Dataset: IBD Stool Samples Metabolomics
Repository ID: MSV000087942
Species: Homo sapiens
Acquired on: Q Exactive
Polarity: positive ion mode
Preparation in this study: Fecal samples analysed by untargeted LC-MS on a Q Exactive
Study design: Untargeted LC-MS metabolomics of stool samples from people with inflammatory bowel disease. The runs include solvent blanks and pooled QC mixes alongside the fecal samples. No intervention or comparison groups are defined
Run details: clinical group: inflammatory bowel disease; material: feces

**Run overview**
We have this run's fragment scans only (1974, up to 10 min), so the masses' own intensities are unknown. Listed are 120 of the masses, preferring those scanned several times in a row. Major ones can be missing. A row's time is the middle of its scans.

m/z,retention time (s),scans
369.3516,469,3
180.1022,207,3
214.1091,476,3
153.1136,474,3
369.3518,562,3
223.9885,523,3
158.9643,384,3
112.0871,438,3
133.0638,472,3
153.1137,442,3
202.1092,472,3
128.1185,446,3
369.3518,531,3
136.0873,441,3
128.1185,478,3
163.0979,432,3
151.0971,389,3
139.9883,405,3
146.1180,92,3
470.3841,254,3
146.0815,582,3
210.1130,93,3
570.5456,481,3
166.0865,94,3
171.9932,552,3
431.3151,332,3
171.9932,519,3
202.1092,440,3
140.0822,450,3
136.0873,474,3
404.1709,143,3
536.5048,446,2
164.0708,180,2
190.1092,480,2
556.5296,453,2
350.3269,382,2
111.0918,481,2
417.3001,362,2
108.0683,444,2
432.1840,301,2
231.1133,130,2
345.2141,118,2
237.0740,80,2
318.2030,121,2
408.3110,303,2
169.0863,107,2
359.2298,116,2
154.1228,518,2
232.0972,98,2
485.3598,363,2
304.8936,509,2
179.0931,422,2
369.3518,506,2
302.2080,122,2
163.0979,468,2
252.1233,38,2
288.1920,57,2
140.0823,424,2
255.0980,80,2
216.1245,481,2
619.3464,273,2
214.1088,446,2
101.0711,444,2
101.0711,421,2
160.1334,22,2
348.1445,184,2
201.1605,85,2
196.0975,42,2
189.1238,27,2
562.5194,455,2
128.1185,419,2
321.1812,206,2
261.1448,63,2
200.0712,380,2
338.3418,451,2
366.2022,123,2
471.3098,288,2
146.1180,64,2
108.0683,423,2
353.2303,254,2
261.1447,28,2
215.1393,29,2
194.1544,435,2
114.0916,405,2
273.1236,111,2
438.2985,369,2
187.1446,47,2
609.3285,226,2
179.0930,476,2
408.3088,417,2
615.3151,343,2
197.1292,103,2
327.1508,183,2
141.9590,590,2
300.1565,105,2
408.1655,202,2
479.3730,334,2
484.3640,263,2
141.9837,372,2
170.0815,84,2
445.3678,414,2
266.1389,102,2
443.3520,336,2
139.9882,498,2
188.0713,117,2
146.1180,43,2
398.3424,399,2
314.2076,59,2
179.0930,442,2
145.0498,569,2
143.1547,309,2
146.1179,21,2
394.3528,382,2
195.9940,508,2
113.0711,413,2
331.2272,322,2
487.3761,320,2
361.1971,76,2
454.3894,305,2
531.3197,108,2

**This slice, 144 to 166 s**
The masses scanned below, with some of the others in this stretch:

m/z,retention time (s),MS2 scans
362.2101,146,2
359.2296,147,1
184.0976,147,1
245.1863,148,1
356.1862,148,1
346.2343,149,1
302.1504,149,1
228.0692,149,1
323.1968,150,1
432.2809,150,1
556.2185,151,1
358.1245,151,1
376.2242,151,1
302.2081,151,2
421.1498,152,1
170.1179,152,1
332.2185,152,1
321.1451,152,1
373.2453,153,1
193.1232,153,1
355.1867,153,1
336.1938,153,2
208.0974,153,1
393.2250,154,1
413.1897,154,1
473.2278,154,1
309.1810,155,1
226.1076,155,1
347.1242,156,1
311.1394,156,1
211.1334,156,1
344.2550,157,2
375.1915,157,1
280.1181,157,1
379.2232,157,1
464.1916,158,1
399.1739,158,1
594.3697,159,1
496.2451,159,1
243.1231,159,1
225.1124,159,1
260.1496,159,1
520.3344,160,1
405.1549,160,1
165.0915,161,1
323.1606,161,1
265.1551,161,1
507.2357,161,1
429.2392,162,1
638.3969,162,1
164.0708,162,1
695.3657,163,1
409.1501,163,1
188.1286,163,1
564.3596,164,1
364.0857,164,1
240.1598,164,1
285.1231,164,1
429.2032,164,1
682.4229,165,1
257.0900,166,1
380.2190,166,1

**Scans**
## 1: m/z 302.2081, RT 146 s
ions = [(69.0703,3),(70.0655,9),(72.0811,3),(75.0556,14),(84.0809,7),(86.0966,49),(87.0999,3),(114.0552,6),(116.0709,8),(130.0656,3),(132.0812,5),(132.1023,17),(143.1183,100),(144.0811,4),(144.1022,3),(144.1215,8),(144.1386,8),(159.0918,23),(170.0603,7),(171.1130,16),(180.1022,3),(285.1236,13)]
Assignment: Likely formula C14H27N3O4 ([M+H]+, ion C14H28N3O4+). Confidence 0.94.
Structure candidates for C14H27N3O4 [M+H]+, most likely first: Gly-Ile-Ile, CCC(C)C(NC(=O)C(NC(=O)CN)C(C)CC)C(=O)O (0.17); Gly-Leu-Ile, CCC(C)C(NC(=O)C(CC(C)C)NC(=O)CN)C(=O)O (0.05); Gly-Ile-Leu, CCC(C)C(NC(=O)CN)C(=O)NC(CC(C)C)C(=O)O (0.04); none of these (0.74)
Annotated peaks: 70.0655 = C4H8N+; 75.0556 = C2H7N2O+; 84.0809 = C5H10N+; 86.0966 = C5H12N+; 114.0552 = C5H8NO2+ (C9H20N2O2 lost); 116.0709 = C5H10NO2+ (C9H18N2O2 lost); 132.0812 = C9H10N+; 132.1023 = C6H14NO2+ (C8H14N2O2 lost); 143.1183 = C7H15N2O+ (C7H13NO3 lost); 144.0811 = C10H10N+; 144.1386 = C8H18NO+ (C6H10N2O3 lost); 159.0918 = C10H11N2+; 171.1130 = C8H15N2O2+ (C6H13NO2 lost)

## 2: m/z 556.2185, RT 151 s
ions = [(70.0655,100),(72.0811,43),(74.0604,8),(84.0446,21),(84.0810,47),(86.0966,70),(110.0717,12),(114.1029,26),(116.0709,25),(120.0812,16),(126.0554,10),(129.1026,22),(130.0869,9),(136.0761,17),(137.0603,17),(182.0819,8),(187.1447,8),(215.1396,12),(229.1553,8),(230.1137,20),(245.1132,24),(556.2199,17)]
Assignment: By mass alone: 137.0603 C8H9O2+, 136.0761 C8H10NO+, 130.0869 C6H12NO2+, 129.1026 C6H13N2O+, 126.0554 C6H8NO2+, 120.0812 C8H10N+, 116.0709 C5H10NO2+, 114.1029 C5H12N3+, 110.0717 C5H8N3+, 86.0966 C5H12N+, 84.0810 C5H10N+, 84.0446 C4H6NO+, 74.0604 C3H8NO+, 72.0811 C4H10N+, 70.0655 C4H8N+. Possible markers: 136.0761 (tyrosine immonium), 120.0812 (phenylalanine immonium), 86.0966 (leucine or isoleucine immonium).

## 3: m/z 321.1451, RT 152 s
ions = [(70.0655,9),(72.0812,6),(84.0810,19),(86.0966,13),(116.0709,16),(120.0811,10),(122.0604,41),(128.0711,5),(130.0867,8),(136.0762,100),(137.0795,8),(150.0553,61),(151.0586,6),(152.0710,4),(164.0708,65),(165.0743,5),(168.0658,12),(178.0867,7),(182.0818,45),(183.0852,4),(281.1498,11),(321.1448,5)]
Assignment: Ion formula probably C16H21N2O5+. This ion alone may not settle the call. Confidence 0.90.
Annotated peaks: 70.0655 = C4H8N+; 72.0812 = C4H10N+; 84.0810 = C5H10N+; 86.0966 = C5H12N+; 116.0709 = C5H10NO2+; 120.0811 = C8H10N+; 122.0604 = C7H8NO+ (C9H13NO4 lost); 128.0711 = C6H10NO2+ (C10H11NO3 lost); 130.0867 = C6H12NO2+ (C10H9NO3 lost); 136.0762 = C8H10NO+ (C8H11NO4 lost); 150.0553 = C8H8NO2+ (C8H13NO3 lost); 152.0710 = C8H10NO2+ (C8H11NO3 lost); 164.0708 = C9H10NO2+ (C7H11NO3 lost); 168.0658 = C8H10NO3+ (C8H11NO2 lost); 178.0867 = C10H12NO2+ (C6H9NO3 lost); 182.0818 = C9H12NO3+ (C7H9NO2 lost); 321.1448 = precursor

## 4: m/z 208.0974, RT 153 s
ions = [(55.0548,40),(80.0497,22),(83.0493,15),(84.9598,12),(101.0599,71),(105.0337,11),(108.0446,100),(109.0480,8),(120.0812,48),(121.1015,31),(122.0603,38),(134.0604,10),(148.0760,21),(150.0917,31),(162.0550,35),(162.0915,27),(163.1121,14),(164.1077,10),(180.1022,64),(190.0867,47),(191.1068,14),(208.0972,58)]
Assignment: The ion is C11H14NO3+. Confidence 0.99.
Structure candidates, most likely first: 5-[2-formyl-5-(hydroxymethyl)pyrrol-1-yl]pentanoic acid, O=Cc1ccc(CO)n1CCCCC(=O)O as [M+H-H2O]+ (in silico) (0.06); CC(C)C1C(=O)OCc2ccc(C=O)n21 as [M+H]+ (0.06); CC(CC(=O)O)Cn1c(C=O)ccc1CO as [M+H-H2O]+ (in silico) (0.03); none of these (0.85)
Annotated peaks: 55.0548 = C4H7+ (C7H7NO3 lost); 80.0497 = C5H6N+ (C6H8O3 lost); 83.0493 = C5H7O+ (C6H7NO2 lost); 101.0599 = C5H9O2+ (C6H5NO lost); 105.0337 = C7H5O+ (C4H9NO2 lost); 108.0446 = C6H6NO+ (C5H8O2 lost); 120.0812 = C8H10N+ (C3H4O3 lost); 121.1015 = C9H13+ (C2HNO3 lost); 122.0603 = C7H8NO+ (C4H6O2 lost); 134.0604 = C8H8NO+ (C3H6O2 lost); 148.0760 = C9H10NO+ (C2H4O2 lost); 150.0917 = C9H12NO+ (C2H2O2 lost); 162.0550 = C9H8NO2+ (C2H6O lost); 162.0915 = C10H12NO+ (CH2O2 lost); 164.1077 = C10H14NO+ (CO2 lost); 180.1022 = C10H14NO2+ (CO lost); 190.0867 = C11H12NO2+ (H2O lost); 208.0972 = precursor

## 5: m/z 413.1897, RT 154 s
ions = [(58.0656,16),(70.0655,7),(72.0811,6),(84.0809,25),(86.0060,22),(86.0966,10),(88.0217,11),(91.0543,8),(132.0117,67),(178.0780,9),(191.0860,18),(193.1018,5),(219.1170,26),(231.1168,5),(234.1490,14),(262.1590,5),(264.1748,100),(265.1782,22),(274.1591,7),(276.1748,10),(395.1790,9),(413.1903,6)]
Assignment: Ion formula probably C17H30N2NaO8+. This ion alone may not settle the call. Much of the strong signal is not assigned to this ion.

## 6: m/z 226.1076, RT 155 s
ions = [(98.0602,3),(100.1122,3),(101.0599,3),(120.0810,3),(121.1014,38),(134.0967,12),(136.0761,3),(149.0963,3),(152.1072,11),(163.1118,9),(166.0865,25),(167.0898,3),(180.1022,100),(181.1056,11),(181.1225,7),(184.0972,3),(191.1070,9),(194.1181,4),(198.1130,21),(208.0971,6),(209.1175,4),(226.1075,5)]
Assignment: Likely formula C11H15NO4 ([M+H]+, ion C11H16NO4+). Confidence 0.76.
Annotated peaks: 121.1014 = C9H13+ (C2H3NO4 lost); 134.0967 = C9H12N+ (C2H4O4 lost); 152.1072 = C9H14NO+ (C2H2O3 lost); 166.0865 = C9H12NO2+ (C2H4O2 lost); 180.1022 = C10H14NO2+ (CH2O2 lost); 198.1130 = C10H16NO3+ (CO lost); 208.0971 = C11H14NO3+ (H2O lost); 226.1075 = precursor

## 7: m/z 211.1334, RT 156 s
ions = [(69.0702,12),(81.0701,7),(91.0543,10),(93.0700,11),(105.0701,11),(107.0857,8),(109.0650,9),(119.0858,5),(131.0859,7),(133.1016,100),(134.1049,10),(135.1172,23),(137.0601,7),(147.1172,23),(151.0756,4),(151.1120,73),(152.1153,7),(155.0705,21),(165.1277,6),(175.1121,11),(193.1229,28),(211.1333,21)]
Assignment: [M+H]+, C12H18O3, CCC=CCC1C(=O)CCC1CC(=O)O, Jasmonic acid [level 2].
Annotated peaks: 69.0702 = C5H9+ (C7H10O3 lost); 81.0701 = C6H9+ (C6H10O3 lost); 91.0543 = C7H7+ (C5H12O3 lost); 93.0700 = C7H9+ (C5H10O3 lost); 105.0701 = C8H9+ (C4H10O3 lost); 107.0857 = C8H11+ (C4H8O3 lost); 109.0650 = C7H9O+ (C5H10O2 lost); 119.0858 = C9H11+ (C3H8O3 lost); 131.0859 = C10H11+; 133.1016 = C10H13+ (C2H6O3 lost); 137.0601 = C8H9O2+ (C4H10O lost); 147.1172 = C11H15+ (CH2O2 + H2O lost); 151.0756 = C9H11O2+ (C3H8O lost); 151.1120 = C10H15O+ (C2H4O2 lost); 155.0705 = C8H11O3+ (C4H8 lost); 165.1277 = C11H17O+ (CH2O2 lost); 175.1121 = C12H15O+ (2 H2O lost); 193.1229 = C12H17O2+ (H2O lost); 211.1333 = precursor

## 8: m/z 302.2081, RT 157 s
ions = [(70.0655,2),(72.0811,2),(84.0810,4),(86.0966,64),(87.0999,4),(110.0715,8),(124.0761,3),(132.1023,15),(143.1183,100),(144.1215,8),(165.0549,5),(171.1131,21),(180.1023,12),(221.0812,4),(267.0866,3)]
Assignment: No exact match. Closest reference: ValylIsoleucine, CCC(C)C(NC(=O)C(N)C(C)C)C(=O)O ([M+H]+ 231.1703), shifted by +71.0371 (+C3H5NO). So [M+H]+ of C14H27N3O4. Treat the relationship as a lead only.
Annotated peaks: 70.0655 = C4H8N+; 72.0811 = C4H10N+; 84.0810 = C5H10N+; 86.0966 = C5H12N+; 132.1023 = C6H14NO2+ (C8H14N2O2 lost); 143.1183 = C7H15N2O+ (C7H13NO3 lost)

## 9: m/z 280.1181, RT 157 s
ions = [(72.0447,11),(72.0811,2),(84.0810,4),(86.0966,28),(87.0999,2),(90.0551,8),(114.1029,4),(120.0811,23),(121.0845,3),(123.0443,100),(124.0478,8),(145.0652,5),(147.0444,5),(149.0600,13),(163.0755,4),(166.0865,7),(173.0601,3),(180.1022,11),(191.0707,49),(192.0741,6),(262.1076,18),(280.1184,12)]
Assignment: The ion is C14H18NO5+. Confidence 0.97.
Annotated peaks: 72.0447 = C3H6NO+; 86.0966 = C5H12N+ (C9H6O5 lost); 90.0551 = C3H8NO2+ (C11H10O3 lost); 120.0811 = C8H10N+ (C6H8O5 lost); 123.0443 = C7H7O2+ (C7H11NO3 lost); 145.0652 = C10H9O+ (C4H9NO4 lost); 147.0444 = C9H7O2+ (C5H11NO3 lost); 149.0600 = C9H9O2+ (C5H9NO3 lost); 163.0755 = C10H11O2+ (C4H7NO3 lost); 166.0865 = C9H12NO2+ (C5H6O3 lost); 180.1022 = C10H14NO2+ (C4H4O3 lost); 191.0707 = C11H11O3+ (C3H7NO2 lost); 262.1076 = C14H16NO4+ (H2O lost); 280.1184 = precursor

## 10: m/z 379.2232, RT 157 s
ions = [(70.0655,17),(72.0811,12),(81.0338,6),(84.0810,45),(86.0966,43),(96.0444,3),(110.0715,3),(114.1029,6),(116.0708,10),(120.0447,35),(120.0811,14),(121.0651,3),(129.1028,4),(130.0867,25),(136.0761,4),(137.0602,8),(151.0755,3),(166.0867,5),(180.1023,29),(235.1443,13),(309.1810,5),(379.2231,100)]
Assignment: Likely formula C20H30N2O5 ([M+H]+, ion C20H31N2O5+). Confidence 0.76.
Annotated peaks: 70.0655 = C4H8N+; 72.0811 = C4H10N+; 81.0338 = C5H5O+; 84.0810 = C5H10N+; 86.0966 = C5H12N+; 96.0444 = C5H6NO+; 116.0708 = C5H10NO2+; 120.0447 = C7H6NO+; 120.0811 = C8H10N+; 121.0651 = C8H9O+; 129.1028 = C6H13N2O+; 130.0867 = C6H12NO2+; 136.0761 = C8H10NO+; 137.0602 = C8H9O2+; 151.0755 = C9H11O2+; 166.0867 = C9H12NO2+; 180.1023 = C10H14NO2+ (C10H17NO3 lost); 235.1443 = C13H19N2O2+ (C7H12O3 lost); 309.1810 = C16H25N2O4+ (C4H6O lost); 379.2231 = precursor

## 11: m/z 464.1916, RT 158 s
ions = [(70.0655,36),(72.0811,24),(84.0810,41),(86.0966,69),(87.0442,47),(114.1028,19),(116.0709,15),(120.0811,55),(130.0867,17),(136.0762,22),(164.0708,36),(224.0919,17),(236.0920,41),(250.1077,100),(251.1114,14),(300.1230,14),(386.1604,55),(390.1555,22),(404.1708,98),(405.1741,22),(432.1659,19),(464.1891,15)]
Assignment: Likely formula C23H29NO9 ([M+H]+, ion C23H30NO9+). Confidence 0.78.
Annotated peaks: 70.0655 = C4H8N+; 72.0811 = C4H10N+; 84.0810 = C5H10N+; 86.0966 = C5H12N+; 87.0442 = C4H7O2+; 116.0709 = C5H10NO2+; 120.0811 = C8H10N+; 130.0867 = C6H12NO2+; 136.0762 = C8H10NO+; 164.0708 = C9H10NO2+; 224.0919 = C11H14NO4+; 236.0920 = C12H14NO4+; 250.1077 = C13H16NO4+; 300.1230 = C17H18NO4+ (C6H12O5 lost); 386.1604 = C21H24NO6+ (C2H6O3 lost); 390.1555 = C20H24NO7+ (C3H6O2 lost); 404.1708 = C21H26NO7+ (C2H4O2 lost); 432.1659 = C22H26NO8+ (CH4O lost); 464.1891 = precursor

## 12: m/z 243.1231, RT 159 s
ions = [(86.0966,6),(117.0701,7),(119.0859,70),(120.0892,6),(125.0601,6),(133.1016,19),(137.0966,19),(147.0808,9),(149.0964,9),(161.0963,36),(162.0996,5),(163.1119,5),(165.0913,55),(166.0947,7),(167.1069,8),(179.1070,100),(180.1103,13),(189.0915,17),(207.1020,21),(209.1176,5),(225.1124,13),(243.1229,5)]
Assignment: The ion is C12H19O5+. Confidence 1.00.
Annotated peaks: 117.0701 = C9H9+; 119.0859 = C9H11+ (C3H8O5 lost); 125.0601 = C7H9O2+ (C5H10O3 lost); 133.1016 = C10H13+ (C2H6O5 lost); 137.0966 = C9H13O+ (C3H6O4 lost); 147.0808 = C10H11O+; 149.0964 = C10H13O+ (C2H6O4 lost); 161.0963 = C11H13O+; 163.1119 = C11H15O+ (CH4O4 lost); 165.0913 = C10H13O2+ (C2H6O3 lost); 167.1069 = C10H15O2+ (C2H4O3 lost); 179.1070 = C11H15O2+ (CH2O2 + H2O lost); 189.0915 = C12H13O2+ (3 H2O lost); 207.1020 = C12H15O3+ (2 H2O lost); 225.1124 = C12H17O4+ (H2O lost); 243.1229 = precursor

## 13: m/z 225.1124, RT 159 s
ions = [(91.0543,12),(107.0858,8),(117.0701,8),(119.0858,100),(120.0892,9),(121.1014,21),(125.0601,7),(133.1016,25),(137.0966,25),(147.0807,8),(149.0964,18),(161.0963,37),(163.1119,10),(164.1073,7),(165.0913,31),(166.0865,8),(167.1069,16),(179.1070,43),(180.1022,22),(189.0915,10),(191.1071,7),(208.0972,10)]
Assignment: The ion is C12H17O4+. Confidence 1.00.
Annotated peaks: 91.0543 = C7H7+ (C5H10O4 lost); 107.0858 = C8H11+ (C4H6O4 lost); 117.0701 = C9H9+ (C3H8O4 lost); 119.0858 = C9H11+ (C3H6O4 lost); 121.1014 = C9H13+ (C3H4O4 lost); 125.0601 = C7H9O2+ (C5H8O2 lost); 133.1016 = C10H13+ (C2H4O4 lost); 137.0966 = C9H13O+ (C3H4O3 lost); 147.0807 = C10H11O+ (C2H6O3 lost); 149.0964 = C10H13O+ (C2H4O3 lost); 161.0963 = C11H13O+ (CH2O2 + H2O lost); 163.1119 = C11H15O+ (CH2O3 lost); 165.0913 = C10H13O2+ (C2H4O2 lost); 167.1069 = C10H15O2+ (C2H2O2 lost); 179.1070 = C11H15O2+ (CH2O2 lost); 189.0915 = C12H13O2+ (2 H2O lost)

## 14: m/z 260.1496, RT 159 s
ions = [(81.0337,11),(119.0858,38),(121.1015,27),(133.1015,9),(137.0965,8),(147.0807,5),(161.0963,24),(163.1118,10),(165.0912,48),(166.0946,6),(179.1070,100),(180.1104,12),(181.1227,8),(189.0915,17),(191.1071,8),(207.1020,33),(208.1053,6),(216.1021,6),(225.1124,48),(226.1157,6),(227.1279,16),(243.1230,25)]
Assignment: The ion is C12H22NO5+. Confidence 1.00.
Annotated peaks: 81.0337 = C5H5O+ (C7H17NO4 lost); 119.0858 = C9H11+; 121.1015 = C9H13+ (C3H9NO5 lost); 133.1015 = C10H13+; 137.0965 = C9H13O+ (C3H9NO4 lost); 147.0807 = C10H11O+; 161.0963 = C11H13O+; 163.1118 = C11H15O+; 165.0912 = C10H13O2+; 179.1070 = C11H15O2+; 181.1227 = C11H17O2+ (CH5NO3 lost); 189.0915 = C12H13O2+; 207.1020 = C12H15O3+ (2 H2O + NH3 lost); 225.1124 = C12H17O4+ (H2O + NH3 lost); 243.1230 = C12H19O5+ (NH3 lost)

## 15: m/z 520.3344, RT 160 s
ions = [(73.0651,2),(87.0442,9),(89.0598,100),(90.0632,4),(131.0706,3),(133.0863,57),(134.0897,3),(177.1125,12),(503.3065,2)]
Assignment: [M+NH4]+, C22H46O12, OCCOCCOCCOCCOCCOCCOCCOCCOCCOCCOCCO, undecaethylene glycol [level 2].
Annotated peaks: 73.0651 = C4H9O+; 87.0442 = C4H7O2+; 89.0598 = C4H9O2+; 131.0706 = C6H11O3+; 133.0863 = C6H13O3+; 177.1125 = C8H17O4+; 503.3065 = C22H47O12+ (NH3 lost)

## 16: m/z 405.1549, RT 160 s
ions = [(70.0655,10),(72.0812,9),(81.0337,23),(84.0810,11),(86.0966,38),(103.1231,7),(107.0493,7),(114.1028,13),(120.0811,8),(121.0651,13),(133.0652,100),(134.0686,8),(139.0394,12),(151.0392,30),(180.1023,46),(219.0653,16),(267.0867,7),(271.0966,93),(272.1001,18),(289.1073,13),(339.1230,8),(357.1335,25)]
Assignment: By mass alone: 139.0394 C7H7O3+, 121.0651 C8H9O+, 120.0811 C8H10N+, 114.1028 C5H12N3+, 107.0493 C7H7O+, 103.1231 C5H15N2+, 86.0966 C5H12N+, 84.0810 C5H10N+, 81.0337 C5H5O+, 72.0812 C4H10N+, 70.0655 C4H8N+. Possible markers: 86.0966 (leucine or isoleucine immonium).

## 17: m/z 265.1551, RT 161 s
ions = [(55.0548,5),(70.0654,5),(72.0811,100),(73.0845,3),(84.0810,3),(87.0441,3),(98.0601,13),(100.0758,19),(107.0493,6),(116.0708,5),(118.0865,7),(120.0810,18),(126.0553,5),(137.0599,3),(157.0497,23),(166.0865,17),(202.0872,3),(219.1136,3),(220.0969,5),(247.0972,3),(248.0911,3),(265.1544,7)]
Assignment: Formula C14H20N2O3, ion [M+H]+. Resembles Valylphenylalanine (CC(C)C(N)C(=O)NC(Cc1ccccc1)C(=O)O) but not peak for peak; possibly an isomer.
Annotated peaks: 55.0548 = C4H7+; 70.0654 = C4H8N+ (C10H13NO3 lost); 72.0811 = C4H10N+ (C10H11NO3 lost); 84.0810 = C5H10N+ (C9H11NO3 lost); 100.0758 = C5H10NO+ (C9H11NO2 lost); 107.0493 = C7H7O+ (C7H14N2O2 lost); 116.0708 = C5H10NO2+ (C9H11NO lost); 120.0810 = C8H10N+ (C6H11NO3 lost); 166.0865 = C9H12NO2+ (C5H9NO lost); 265.1544 = precursor

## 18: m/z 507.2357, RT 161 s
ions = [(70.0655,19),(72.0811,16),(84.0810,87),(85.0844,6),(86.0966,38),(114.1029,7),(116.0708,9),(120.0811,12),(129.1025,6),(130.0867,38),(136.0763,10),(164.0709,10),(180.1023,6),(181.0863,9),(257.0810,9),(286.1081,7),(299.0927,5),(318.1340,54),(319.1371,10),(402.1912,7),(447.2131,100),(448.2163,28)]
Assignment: Formula candidates: C26H39N2O4S2+, score 0.11. By mass alone: 136.0763 C8H10NO+, 130.0867 C6H12NO2+, 129.1025 C6H13N2O+, 120.0811 C8H10N+, 116.0708 C5H10NO2+, 114.1029 C5H12N3+, 86.0966 C5H12N+, 84.0810 C5H10N+, 72.0811 C4H10N+, 70.0655 C4H8N+. Possible markers: 86.0966 (leucine or isoleucine immonium), 84.0810 (lysine or pipecolate immonium), 70.0655 (proline immonium).

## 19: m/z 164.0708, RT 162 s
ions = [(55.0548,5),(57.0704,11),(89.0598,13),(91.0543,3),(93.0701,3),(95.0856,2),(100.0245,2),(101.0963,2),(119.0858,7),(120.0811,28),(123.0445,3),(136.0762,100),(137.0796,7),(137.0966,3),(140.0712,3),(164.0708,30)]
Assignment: The ion is C9H10NO2+. Confidence 0.95.
Annotated peaks: 55.0548 = C4H7+ (C5H3NO2 lost); 120.0811 = C8H10N+ (CO2 lost); 136.0762 = C8H10NO+ (CO lost); 164.0708 = precursor

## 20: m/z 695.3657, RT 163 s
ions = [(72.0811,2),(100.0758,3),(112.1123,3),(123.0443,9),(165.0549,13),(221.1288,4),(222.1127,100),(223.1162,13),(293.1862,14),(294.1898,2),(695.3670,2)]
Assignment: The ion is C37H51N4O9+. Confidence 0.99.
Annotated peaks: 123.0443 = C7H7O2+; 165.0549 = C9H9O3+; 222.1127 = C12H16NO3+; 293.1862 = C16H25N2O3+; 695.3670 = precursor

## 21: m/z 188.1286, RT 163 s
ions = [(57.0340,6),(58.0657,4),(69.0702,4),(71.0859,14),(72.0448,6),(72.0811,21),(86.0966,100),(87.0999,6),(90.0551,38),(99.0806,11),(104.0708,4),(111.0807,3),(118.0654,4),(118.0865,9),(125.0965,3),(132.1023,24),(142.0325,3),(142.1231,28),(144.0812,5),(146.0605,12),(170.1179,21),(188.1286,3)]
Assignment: Likely formula C9H17NO3 ([M+H]+, ion C9H18NO3+). Confidence 0.97. Class: Carboxylic acids and derivatives.
Annotated peaks: 57.0340 = C3H5O+ (C6H13NO2 lost); 71.0859 = C5H11+ (C4H7NO3 lost); 72.0448 = C3H6NO+ (C6H12O2 lost); 72.0811 = C4H10N+ (C5H8O3 lost); 86.0966 = C5H12N+ (C4H6O3 lost); 90.0551 = C3H8NO2+ (C6H10O lost); 99.0806 = C6H11O+ (C3H7NO2 lost); 118.0654 = C8H8N+; 118.0865 = C5H12NO2+ (C4H6O lost); 132.1023 = C6H14NO2+ (C3H4O lost); 142.1231 = C8H16NO+ (CH2O2 lost); 170.1179 = C9H16NO2+ (H2O lost); 188.1286 = precursor

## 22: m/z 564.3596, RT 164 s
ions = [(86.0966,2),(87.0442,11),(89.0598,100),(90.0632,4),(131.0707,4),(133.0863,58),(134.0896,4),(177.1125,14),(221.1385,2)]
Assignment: Putatively dodecaethylene glycol (C24H50O13, [M+NH4]+): OCCOCCOCCOCCOCCOCCOCCOCCOCCOCCOCCOCCO.
Annotated peaks: 87.0442 = C4H7O2+; 89.0598 = C4H9O2+; 131.0707 = C6H11O3+; 133.0863 = C6H13O3+; 177.1125 = C8H17O4+; 221.1385 = C10H21O5+

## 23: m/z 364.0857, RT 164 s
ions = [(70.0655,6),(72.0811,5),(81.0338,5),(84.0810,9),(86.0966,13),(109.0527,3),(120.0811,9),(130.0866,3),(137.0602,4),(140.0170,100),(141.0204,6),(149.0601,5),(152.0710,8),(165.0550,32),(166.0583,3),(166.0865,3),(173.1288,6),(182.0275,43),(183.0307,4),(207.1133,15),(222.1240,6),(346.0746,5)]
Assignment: Likely formula C17H17NO6S ([M+H]+, ion C17H18NO6S+). Confidence 0.93.
Annotated peaks: 70.0655 = C4H8N+; 72.0811 = C4H10N+; 81.0338 = C5H5O+; 84.0810 = C5H10N+; 86.0966 = C5H12N+; 120.0811 = C8H10N+; 137.0602 = C8H9O2+; 140.0170 = C6H6NOS+; 149.0601 = C9H9O2+; 152.0710 = C8H10NO2+; 165.0550 = C9H9O3+ (C8H9NO3S lost); 182.0275 = C8H8NO2S+ (C9H10O4 lost); 346.0746 = C17H16NO5S+ (H2O lost)

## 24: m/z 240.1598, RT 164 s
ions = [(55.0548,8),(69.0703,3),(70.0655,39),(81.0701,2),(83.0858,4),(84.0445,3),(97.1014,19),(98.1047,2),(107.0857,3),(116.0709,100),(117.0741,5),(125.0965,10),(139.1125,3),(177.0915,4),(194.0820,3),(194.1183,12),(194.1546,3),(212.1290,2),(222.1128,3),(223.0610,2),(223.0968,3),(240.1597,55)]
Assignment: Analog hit: 3-hydroxylauroyl proline | CCCCCCCCCC(O)CC(=O)N1CCCC1C(=O)O | [M+H-H2O]+ | delta -56.0626 | -C4H8. Ion formula C13H22NO3+. The formula is firmer than the structure.
Annotated peaks: 55.0548 = C4H7+ (C9H15NO3 lost); 69.0703 = C5H9+ (C8H13NO3 lost); 70.0655 = C4H8N+ (C9H14O3 lost); 81.0701 = C6H9+ (C7H13NO3 lost); 83.0858 = C6H11+ (C7H11NO3 lost); 97.1014 = C7H13+ (C6H9NO3 lost); 107.0857 = C8H11+ (C5H11NO3 lost); 116.0709 = C5H10NO2+ (C8H12O lost); 125.0965 = C8H13O+ (C5H9NO2 lost); 194.1546 = C12H20NO+ (CH2O2 lost); 240.1597 = precursor

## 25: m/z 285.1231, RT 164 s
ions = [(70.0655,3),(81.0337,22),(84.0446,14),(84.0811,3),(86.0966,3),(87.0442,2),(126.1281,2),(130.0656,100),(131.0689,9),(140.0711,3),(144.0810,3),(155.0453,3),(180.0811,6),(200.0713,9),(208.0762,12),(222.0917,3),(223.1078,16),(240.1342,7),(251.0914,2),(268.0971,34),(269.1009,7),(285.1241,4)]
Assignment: [M+H]+ of C16H16N2O3; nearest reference O=C(O)C(Cc1c[nH]c2ccccc12)NCc1ccco1, or a close isomer.
Annotated peaks: 81.0337 = C5H5O+; 130.0656 = C9H8N+ (C7H9NO3 lost); 144.0810 = C10H10N+ (C6H7NO3 lost); 180.0811 = C13H10N+ (C3H7NO3 lost); 200.0713 = C12H10NO2+ (C4H7NO lost); 208.0762 = C14H10NO+ (C2H7NO2 lost); 222.0917 = C15H12NO+ (CH5NO2 lost); 268.0971 = C16H14NO3+ (NH3 lost); 285.1241 = precursor

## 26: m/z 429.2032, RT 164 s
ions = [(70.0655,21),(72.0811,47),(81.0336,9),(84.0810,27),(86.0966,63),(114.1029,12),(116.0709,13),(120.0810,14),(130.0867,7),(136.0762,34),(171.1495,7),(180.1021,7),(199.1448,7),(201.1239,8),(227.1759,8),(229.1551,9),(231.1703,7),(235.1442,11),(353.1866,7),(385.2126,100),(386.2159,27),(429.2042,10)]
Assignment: Formula candidates: C23H29N2O6+, score 0.24. Mass differences fit CO2 to 385.2126. By mass alone: 171.1495 C9H19N2O+, 136.0762 C8H10NO+, 130.0867 C6H12NO2+, 120.0810 C8H10N+, 116.0709 C5H10NO2+, 114.1029 C5H12N3+, 86.0966 C5H12N+, 84.0810 C5H10N+, 81.0336 C5H5O+, 72.0811 C4H10N+, 70.0655 C4H8N+. Possible markers: 136.0762 (tyrosine immonium), 86.0966 (leucine or isoleucine immonium), 84.0810 (lysine or pipecolate immonium).

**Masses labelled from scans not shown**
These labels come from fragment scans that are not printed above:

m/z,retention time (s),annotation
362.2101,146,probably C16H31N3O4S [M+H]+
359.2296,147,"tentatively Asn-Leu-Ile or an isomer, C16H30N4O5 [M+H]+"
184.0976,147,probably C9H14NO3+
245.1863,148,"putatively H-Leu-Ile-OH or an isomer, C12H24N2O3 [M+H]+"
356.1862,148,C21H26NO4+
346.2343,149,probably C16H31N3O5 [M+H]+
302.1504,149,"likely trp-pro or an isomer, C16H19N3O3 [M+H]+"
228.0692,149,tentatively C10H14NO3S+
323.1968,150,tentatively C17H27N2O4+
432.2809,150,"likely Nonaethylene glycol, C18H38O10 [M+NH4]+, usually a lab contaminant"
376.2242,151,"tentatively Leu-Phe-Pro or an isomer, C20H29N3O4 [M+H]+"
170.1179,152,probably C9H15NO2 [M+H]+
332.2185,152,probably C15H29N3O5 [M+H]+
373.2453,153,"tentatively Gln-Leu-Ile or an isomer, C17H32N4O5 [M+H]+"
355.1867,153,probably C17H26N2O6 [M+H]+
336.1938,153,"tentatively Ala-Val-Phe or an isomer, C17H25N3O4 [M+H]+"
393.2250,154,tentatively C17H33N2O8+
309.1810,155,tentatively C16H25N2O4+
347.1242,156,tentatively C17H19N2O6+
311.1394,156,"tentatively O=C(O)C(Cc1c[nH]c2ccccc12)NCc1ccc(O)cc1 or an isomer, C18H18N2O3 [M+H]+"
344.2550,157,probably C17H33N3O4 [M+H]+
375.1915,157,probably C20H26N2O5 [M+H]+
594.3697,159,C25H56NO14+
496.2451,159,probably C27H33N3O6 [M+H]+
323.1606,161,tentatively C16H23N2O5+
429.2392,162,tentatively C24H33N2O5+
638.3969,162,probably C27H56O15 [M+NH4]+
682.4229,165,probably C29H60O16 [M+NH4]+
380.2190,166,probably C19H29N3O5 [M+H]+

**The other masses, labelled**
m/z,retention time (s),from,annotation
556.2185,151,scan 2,not assigned
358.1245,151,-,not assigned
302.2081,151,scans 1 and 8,probably C14H27N3O4 [M+H]+
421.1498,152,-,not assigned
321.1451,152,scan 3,tentatively C16H21N2O5+
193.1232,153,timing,probably [M+H-H2O]+ of the molecule that gives 211.1334 (putatively Jasmonic acid)
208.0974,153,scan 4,C11H14NO3+
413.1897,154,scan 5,tentatively C17H30N2NaO8+ (the spectrum may be mixed)
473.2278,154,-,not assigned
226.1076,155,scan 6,probably C11H15NO4 [M+H]+
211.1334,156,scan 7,"putatively Jasmonic acid, C12H18O3 [M+H]+"
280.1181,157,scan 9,C14H18NO5+
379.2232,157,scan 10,probably C20H30N2O5 [M+H]+
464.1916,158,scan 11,probably C23H29NO9 [M+H]+
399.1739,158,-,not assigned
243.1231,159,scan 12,C12H19O5+
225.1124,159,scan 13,C12H17O4+
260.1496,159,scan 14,C12H22NO5+
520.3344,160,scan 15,"putatively undecaethylene glycol, C22H46O12 [M+NH4]+, usually a lab contaminant"
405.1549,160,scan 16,not assigned
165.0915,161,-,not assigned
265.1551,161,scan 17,"tentatively Valylphenylalanine or an isomer, C14H20N2O3 [M+H]+"
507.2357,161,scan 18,not assigned
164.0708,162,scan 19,C9H10NO2+
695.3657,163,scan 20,C37H51N4O9+
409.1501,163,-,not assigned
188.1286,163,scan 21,probably C9H17NO3 [M+H]+
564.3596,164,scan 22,"putatively dodecaethylene glycol, C24H50O13 [M+NH4]+, usually a lab contaminant"
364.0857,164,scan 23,probably C17H17NO6S [M+H]+
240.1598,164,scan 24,C13H22NO3+
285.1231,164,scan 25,"tentatively O=C(O)C(Cc1c[nH]c2ccccc12)NCc1ccco1 or an isomer, C16H16N2O3 [M+H]+"
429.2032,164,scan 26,not assigned
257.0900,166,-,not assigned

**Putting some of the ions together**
- At 156 s, 2 masses probably come from one molecule, putatively Jasmonic acid (C12H18O3): 211.1334 [M+H]+ and 193.1232 [M+H-H2O]+.